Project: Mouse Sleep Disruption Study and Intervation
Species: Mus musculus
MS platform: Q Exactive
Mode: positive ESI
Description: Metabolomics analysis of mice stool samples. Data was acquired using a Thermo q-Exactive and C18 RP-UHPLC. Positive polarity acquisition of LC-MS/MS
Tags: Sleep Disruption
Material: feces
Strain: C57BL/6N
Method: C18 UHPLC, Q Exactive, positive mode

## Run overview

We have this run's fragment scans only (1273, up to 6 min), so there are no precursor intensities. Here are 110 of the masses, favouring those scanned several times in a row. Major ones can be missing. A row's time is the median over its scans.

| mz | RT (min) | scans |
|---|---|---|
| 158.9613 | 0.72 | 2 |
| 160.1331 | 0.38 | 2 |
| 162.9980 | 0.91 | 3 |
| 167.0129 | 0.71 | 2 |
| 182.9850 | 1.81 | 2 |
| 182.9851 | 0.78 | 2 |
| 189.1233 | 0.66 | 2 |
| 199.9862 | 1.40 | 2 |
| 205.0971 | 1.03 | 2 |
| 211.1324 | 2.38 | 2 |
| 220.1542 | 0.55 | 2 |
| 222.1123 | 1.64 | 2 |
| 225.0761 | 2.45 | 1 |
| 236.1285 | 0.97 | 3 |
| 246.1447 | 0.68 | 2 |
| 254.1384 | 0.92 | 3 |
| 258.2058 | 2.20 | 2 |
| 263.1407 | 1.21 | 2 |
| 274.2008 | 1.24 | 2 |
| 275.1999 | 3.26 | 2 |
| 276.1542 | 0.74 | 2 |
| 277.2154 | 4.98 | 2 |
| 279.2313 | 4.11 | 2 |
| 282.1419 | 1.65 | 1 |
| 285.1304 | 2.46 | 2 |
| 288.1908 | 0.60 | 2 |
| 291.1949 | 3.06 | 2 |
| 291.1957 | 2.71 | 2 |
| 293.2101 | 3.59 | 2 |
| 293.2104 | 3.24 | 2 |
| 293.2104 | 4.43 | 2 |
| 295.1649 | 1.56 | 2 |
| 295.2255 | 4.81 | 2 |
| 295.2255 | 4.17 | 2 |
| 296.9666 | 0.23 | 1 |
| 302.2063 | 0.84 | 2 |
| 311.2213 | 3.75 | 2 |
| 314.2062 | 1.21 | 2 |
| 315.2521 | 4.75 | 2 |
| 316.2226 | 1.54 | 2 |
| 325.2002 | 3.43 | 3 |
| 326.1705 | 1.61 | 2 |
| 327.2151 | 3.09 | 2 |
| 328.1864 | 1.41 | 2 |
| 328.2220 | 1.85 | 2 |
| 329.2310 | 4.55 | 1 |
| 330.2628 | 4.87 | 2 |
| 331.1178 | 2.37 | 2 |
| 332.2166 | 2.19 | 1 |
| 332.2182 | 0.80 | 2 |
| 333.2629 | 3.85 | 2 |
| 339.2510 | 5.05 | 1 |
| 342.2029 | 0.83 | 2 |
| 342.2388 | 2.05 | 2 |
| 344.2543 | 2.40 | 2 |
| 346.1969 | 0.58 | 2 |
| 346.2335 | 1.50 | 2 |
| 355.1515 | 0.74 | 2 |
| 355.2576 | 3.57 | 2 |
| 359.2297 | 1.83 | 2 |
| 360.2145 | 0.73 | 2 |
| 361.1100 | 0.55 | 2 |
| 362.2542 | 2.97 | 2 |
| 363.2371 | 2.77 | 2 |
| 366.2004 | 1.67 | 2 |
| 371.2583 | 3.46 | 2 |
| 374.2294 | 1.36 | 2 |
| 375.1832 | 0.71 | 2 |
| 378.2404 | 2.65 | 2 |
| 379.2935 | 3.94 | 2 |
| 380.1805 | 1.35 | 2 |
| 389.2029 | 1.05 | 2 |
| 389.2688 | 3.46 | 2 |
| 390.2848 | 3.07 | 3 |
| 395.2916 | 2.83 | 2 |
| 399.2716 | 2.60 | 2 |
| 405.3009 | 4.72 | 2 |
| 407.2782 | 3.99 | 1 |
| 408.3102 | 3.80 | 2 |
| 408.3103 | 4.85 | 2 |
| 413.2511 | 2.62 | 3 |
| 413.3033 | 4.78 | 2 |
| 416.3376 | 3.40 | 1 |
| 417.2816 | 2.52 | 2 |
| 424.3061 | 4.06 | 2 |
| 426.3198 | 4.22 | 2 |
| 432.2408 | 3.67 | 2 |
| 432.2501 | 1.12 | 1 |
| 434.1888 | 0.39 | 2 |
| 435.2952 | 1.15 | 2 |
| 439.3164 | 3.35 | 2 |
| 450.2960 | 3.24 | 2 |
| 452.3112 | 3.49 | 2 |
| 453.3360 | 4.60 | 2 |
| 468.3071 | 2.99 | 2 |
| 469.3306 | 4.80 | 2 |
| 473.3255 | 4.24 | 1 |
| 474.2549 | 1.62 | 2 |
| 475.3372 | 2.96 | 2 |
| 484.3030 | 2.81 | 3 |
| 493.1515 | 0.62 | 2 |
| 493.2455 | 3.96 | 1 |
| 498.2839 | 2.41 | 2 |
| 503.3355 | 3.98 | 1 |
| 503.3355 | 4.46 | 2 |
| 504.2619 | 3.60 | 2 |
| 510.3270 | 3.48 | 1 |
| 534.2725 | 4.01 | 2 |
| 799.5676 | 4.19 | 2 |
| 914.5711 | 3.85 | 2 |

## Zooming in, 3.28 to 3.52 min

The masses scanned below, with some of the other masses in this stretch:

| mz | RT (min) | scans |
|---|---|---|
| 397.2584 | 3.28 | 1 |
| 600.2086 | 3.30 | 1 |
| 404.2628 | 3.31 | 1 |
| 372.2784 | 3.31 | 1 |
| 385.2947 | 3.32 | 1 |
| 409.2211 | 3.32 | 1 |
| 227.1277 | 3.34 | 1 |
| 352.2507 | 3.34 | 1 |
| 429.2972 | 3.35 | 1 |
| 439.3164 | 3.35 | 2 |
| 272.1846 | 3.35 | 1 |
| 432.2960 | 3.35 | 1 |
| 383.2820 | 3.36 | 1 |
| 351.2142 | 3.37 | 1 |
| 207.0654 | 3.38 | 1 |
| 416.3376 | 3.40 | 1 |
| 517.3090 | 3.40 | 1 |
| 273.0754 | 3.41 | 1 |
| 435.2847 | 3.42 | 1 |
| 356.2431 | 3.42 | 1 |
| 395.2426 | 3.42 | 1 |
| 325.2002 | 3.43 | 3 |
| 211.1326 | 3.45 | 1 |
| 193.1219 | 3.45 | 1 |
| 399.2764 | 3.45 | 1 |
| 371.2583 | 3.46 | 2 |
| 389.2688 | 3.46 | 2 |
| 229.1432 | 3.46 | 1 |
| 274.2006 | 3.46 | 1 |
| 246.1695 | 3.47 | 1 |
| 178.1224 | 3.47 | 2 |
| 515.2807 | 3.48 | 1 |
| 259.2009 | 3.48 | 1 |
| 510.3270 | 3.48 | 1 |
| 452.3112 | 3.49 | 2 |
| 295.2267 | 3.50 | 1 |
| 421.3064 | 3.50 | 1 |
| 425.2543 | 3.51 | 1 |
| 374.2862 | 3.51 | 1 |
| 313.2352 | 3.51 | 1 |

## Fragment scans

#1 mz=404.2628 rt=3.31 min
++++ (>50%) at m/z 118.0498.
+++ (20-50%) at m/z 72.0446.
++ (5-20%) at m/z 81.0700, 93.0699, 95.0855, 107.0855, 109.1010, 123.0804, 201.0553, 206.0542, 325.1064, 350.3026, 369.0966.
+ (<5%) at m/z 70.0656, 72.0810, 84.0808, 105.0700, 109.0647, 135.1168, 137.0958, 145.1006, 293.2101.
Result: Tentative composition C20H38NO7+.

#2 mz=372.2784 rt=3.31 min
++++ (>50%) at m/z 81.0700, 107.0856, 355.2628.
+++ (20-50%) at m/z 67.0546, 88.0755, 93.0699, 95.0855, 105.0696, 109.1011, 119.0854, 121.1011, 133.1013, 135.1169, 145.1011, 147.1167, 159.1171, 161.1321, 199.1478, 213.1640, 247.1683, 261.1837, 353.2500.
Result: Small ions: 147.1167 C11H15+, 109.1011 C8H13+, 107.0856 C8H11+, 95.0855 C7H11+, 81.0700 C6H9+. No confident formula. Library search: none.

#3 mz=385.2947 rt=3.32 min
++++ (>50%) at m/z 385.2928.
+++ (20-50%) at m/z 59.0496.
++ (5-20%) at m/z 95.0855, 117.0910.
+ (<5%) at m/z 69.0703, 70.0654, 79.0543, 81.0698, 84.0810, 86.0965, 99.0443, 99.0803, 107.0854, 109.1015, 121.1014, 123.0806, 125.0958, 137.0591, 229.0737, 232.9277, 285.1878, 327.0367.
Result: Tentative composition C22H41O5+. This scan alone may not settle the call.

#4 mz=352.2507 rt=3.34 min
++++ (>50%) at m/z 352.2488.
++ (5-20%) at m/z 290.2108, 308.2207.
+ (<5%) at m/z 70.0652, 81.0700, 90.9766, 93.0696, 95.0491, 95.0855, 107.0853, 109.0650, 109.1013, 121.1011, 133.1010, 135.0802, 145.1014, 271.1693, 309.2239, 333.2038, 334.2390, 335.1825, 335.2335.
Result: Neutral losses: H2O to 334.2390. Tentative composition C20H34NO4+.

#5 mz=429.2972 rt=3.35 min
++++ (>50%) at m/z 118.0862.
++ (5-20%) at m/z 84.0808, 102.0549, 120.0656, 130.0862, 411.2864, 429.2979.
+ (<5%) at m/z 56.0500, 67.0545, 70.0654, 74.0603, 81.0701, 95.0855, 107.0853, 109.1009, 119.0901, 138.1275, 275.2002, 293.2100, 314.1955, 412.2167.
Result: Small ions: 120.0656 C4H10NO3+, 118.0862 C5H12NO2+, 102.0549 C4H8NO2+, 84.0808 C5H10N+. Formula candidates: C22H41N2O6+ 0.22. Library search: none.

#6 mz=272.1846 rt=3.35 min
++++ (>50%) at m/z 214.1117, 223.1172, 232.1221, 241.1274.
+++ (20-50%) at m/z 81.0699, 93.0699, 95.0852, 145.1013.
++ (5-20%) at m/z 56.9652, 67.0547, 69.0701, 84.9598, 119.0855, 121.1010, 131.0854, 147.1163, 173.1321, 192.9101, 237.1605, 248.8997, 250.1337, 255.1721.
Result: Assigned product ions: 95.0852 C7H11+, 81.0699 C6H9+. C14H26NO4+; most likely C14H22O4 as [M+NH4]+. No structure assigned. Some main peaks are unassigned, so the spectrum may be mixed.

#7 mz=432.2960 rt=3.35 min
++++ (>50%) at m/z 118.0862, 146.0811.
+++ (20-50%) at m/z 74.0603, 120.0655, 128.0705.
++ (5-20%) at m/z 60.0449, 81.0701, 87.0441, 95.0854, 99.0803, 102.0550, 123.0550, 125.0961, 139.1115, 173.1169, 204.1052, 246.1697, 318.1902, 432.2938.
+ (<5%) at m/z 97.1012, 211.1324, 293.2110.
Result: Tentative composition C22H42NO7+. This scan alone may not settle the call.

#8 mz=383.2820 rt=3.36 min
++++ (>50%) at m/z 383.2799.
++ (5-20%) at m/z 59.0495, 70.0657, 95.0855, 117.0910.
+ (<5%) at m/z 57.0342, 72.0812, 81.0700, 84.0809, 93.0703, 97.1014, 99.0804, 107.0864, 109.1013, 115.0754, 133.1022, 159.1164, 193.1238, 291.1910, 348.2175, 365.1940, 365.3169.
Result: Small ions: 109.1013 C8H13+, 95.0855 C7H11+, 93.0703 C7H9+, 70.0657 C4H8N+, 59.0495 C3H7O+. No confident formula. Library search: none.

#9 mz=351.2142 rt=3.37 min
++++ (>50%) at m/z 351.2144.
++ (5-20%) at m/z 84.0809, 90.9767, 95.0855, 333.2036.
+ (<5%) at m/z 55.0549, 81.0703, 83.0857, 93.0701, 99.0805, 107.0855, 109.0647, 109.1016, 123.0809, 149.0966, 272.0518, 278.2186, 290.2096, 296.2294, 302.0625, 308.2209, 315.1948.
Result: Neutral losses: H2O to 333.2036, 2 H2O to 315.1948. Small ions: 95.0855 C7H11+, 93.0701 C7H9+, 84.0809 C5H10N+, 81.0703 C6H9+, 55.0549 C4H7+. No confident formula. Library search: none.

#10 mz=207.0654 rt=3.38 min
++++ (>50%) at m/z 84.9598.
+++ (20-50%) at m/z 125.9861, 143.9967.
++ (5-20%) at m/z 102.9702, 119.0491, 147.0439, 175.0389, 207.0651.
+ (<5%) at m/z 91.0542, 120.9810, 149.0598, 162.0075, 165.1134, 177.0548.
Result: Likely calcium adduct ion: CaC5H15N2O4+.

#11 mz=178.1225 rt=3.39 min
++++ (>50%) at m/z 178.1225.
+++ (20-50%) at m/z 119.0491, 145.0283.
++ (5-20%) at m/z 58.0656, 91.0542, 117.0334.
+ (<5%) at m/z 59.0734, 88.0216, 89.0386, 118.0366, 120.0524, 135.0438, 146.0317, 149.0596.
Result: Neutral losses: C3H9N to 119.0491. C11H16NO+; most likely C11H16NO as [M]+. No structure assigned. This scan alone may not settle the call.
Candidates for C11H16NO [M]+, with the chance of each:
(3-formylphenyl)methyl-trimethylazanium, C[N+](C)(C)Cc1cccc(C=O)c1: 23%
trimethyl(phenacyl)azanium, C[N+](C)(C)CC(=O)c1ccccc1: 13%
(2-formylphenyl)methyl-trimethylazanium, C[N+](C)(C)Cc1ccccc1C=O: 8%
(4-formylphenyl)methyl-trimethylazanium, C[N+](C)(C)Cc1ccc(C=O)cc1: 3%
none of these: 53%

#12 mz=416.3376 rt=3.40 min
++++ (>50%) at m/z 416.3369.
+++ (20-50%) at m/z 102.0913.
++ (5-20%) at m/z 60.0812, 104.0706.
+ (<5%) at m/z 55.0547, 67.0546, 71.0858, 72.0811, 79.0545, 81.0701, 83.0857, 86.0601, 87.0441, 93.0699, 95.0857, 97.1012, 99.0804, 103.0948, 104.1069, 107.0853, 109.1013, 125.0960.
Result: Tentative composition C23H46NO5+.

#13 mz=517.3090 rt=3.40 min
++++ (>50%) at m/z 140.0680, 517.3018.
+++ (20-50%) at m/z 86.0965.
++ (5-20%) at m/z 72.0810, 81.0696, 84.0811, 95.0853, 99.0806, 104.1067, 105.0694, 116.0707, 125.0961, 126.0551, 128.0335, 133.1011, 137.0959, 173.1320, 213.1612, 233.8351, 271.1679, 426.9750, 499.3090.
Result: Small ions: 173.1320 C13H17+, 116.0707 C5H10NO2+, 104.1067 C5H14NO+, 86.0965 C5H12N+, 84.0811 C5H10N+. No confident formula. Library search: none.

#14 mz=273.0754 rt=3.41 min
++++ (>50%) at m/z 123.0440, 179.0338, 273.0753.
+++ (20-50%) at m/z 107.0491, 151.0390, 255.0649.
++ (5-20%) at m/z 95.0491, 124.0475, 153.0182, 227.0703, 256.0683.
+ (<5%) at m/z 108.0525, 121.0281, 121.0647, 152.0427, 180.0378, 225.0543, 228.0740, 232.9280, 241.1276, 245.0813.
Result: Neutral losses: H2O to 255.0649, CH2O2 to 227.0703. Tentatively BIDD:ER0071, O=C1c2c(O)cc(O)cc2OCC1c1ccc(O)cc1 (C15H12O5, [M+H]+).
Candidates for C15H12O5 [M+H]+, with the chance of each:
BIDD:ER0071, O=C1c2c(O)cc(O)cc2OCC1c1ccc(O)cc1: 53%
6-Hydroxydihydrodaidzein, O=C1c2cc(O)c(O)cc2OCC1c1ccc(O)cc1: 18%
8-Hydroxydihydrodaidzein, O=C1c2ccc(O)c(O)c2OCC1c1ccc(O)cc1: 5%
7,8-dihydroxy-3-(4-hydroxyphenyl)-3,4-dihydrochromen-2-one, O=C1Oc2c(ccc(O)c2O)CC1c1ccc(O)cc1: 4%
none of these: 20%

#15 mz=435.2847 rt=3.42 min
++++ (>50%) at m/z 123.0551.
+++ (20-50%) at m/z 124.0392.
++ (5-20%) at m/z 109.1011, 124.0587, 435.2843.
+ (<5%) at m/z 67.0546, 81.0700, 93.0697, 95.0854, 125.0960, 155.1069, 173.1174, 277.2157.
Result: Tentative composition C24H39N2O5+. This scan alone may not settle the call.

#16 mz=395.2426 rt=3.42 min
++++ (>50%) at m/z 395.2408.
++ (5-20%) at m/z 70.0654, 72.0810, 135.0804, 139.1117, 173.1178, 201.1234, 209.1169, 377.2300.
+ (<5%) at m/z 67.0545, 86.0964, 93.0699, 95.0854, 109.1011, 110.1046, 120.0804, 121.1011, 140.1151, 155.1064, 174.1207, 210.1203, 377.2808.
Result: Small ions: 173.1178 C9H17O3+, 109.1011 C8H13+, 95.0854 C7H11+, 72.0810 C4H10N+, 70.0654 C4H8N+. No confident formula. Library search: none.

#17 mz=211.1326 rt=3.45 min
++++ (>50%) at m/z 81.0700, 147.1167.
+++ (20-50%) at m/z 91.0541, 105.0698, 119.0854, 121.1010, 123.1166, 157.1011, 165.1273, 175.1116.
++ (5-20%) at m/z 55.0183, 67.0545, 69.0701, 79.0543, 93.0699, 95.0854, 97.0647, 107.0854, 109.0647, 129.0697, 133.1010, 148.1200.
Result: Neutral losses: 2 H2O to 175.1116, CH2O2 to 165.1273, 3 H2O to 157.1011, CH2O2 + H2O to 147.1167. Assigned ions: 147.1167 C11H15+, 119.0854 C9H11+, 105.0698 C8H9+, 81.0700 C6H9+. Tentatively the lipid FA 12:2;O2 (C12H20O4, [M+H-H2O]+).

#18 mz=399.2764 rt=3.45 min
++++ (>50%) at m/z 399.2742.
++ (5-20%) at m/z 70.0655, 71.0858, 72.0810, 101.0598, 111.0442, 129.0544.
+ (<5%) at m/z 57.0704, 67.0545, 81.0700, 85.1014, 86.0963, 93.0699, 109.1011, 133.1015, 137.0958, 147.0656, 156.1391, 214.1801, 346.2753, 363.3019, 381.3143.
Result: Neutral losses: HCl to 363.3019. Small ions: 85.1014 C6H13+, 72.0810 C4H10N+, 71.0858 C5H11+, 70.0655 C4H8N+, 67.0545 C5H7+. Formula candidates: C21H40N2O3P+ 0.11. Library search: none.

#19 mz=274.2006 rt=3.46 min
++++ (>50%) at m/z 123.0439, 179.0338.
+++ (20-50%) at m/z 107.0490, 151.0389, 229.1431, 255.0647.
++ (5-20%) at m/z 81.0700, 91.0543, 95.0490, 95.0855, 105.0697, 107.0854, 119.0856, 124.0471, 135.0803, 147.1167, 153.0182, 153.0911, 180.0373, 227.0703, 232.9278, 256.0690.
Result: Neutral losses: C2H7N to 229.1431. The ion is C14H28NO4+. This scan alone may not settle the call.

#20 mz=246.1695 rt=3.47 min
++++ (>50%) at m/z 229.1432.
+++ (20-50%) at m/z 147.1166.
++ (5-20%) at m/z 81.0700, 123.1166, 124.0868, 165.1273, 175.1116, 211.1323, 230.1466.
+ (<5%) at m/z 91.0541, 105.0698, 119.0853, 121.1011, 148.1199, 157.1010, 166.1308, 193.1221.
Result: Appears at about the same time as scan 17, and the two masses fit one molecule, C12H20O4, as [M+H-H2O]+ there and [M+NH4]+ here. Neutral losses: NH3 to 229.1432. Probably FA 12:2;O2, C12H20O4, as [M+NH4]+.

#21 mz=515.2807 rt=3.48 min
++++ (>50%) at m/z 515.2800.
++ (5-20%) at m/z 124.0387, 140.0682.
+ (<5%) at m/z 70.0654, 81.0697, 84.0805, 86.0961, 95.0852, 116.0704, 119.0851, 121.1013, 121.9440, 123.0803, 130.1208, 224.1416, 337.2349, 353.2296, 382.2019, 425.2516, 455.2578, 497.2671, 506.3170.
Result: Neutral losses: C2H4O2 to 455.2578, C6H10O5 to 353.2296. Small ions: 119.0851 C9H11+, 116.0704 C5H10NO2+, 95.0852 C7H11+, 86.0961 C5H12N+, 70.0654 C4H8N+. No confident formula. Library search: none.

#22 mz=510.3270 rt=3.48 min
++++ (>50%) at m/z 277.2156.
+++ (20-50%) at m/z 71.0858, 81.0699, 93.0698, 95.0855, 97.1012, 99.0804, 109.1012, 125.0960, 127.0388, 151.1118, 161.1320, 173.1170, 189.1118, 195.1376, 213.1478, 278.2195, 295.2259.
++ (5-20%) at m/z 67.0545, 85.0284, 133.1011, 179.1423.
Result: C24H48NO10+; most likely C24H44O10 as [M+NH4]+. No structure assigned.

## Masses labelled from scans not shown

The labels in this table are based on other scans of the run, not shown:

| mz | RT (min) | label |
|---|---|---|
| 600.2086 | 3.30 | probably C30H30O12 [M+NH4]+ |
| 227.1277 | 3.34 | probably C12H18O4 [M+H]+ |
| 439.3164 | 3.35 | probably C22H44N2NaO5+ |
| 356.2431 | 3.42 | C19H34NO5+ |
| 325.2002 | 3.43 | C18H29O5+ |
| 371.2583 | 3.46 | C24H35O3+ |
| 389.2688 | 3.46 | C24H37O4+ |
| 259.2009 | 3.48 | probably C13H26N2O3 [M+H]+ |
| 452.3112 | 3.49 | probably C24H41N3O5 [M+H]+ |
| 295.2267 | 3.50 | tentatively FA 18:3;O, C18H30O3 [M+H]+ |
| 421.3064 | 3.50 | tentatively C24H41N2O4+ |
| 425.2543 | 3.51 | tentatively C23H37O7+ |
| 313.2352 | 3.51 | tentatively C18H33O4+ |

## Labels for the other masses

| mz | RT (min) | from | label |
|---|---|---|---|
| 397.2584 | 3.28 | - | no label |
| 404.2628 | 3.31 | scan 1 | tentatively C20H38NO7+ |
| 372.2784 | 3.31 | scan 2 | no label |
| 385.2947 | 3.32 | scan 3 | tentatively C22H41O5+ |
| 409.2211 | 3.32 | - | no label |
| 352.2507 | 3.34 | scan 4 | tentatively C20H34NO4+ |
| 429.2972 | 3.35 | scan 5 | no label |
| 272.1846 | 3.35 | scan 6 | probably C14H22O4 [M+NH4]+ (the spectrum may be mixed) |
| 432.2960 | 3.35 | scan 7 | tentatively C22H42NO7+ |
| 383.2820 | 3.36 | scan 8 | no label |
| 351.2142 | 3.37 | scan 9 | no label |
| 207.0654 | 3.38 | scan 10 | probably a calcium adduct ion |
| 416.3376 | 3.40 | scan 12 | tentatively C23H46NO5+ |
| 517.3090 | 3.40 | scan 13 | no label |
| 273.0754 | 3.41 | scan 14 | tentatively BIDD:ER0071, C15H12O5 [M+H]+ |
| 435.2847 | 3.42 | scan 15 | tentatively C24H39N2O5+ |
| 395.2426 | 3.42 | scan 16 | no label |
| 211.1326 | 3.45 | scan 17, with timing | probably [M+H-H2O]+ of the molecule that gives 246.1695 (likely FA 12:2;O2) |
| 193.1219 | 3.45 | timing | probably [M+H-2H2O]+ of the molecule that gives 246.1695 (likely FA 12:2;O2) |
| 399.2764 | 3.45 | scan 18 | no label |
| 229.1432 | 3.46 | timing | probably [M+H]+ of the molecule that gives 246.1695 (likely FA 12:2;O2) |
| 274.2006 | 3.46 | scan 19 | probably C14H28NO4+ |
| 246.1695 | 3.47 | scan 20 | likely FA 12:2;O2, C12H20O4 [M+NH4]+ |
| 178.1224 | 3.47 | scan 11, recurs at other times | probably C11H16NO [M]+ (perhaps background, or a peak's tail) |
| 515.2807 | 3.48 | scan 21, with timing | probably [M+Na]+ of the molecule that gives 510.3270 (C24H44O10) |
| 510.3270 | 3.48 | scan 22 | probably C24H44O10 [M+NH4]+ |
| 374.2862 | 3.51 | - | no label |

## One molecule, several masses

- At 3.47 min, 4 masses probably come from one molecule, likely FA 12:2;O2 (C12H20O4): 246.1695 [M+NH4]+, 229.1432 [M+H]+, 211.1326 [M+H-H2O]+ and 193.1219 [M+H-2H2O]+.
- At 3.48 min, 2 masses probably come from one molecule, C24H44O10: 510.3270 [M+NH4]+ and 515.2807 [M+Na]+.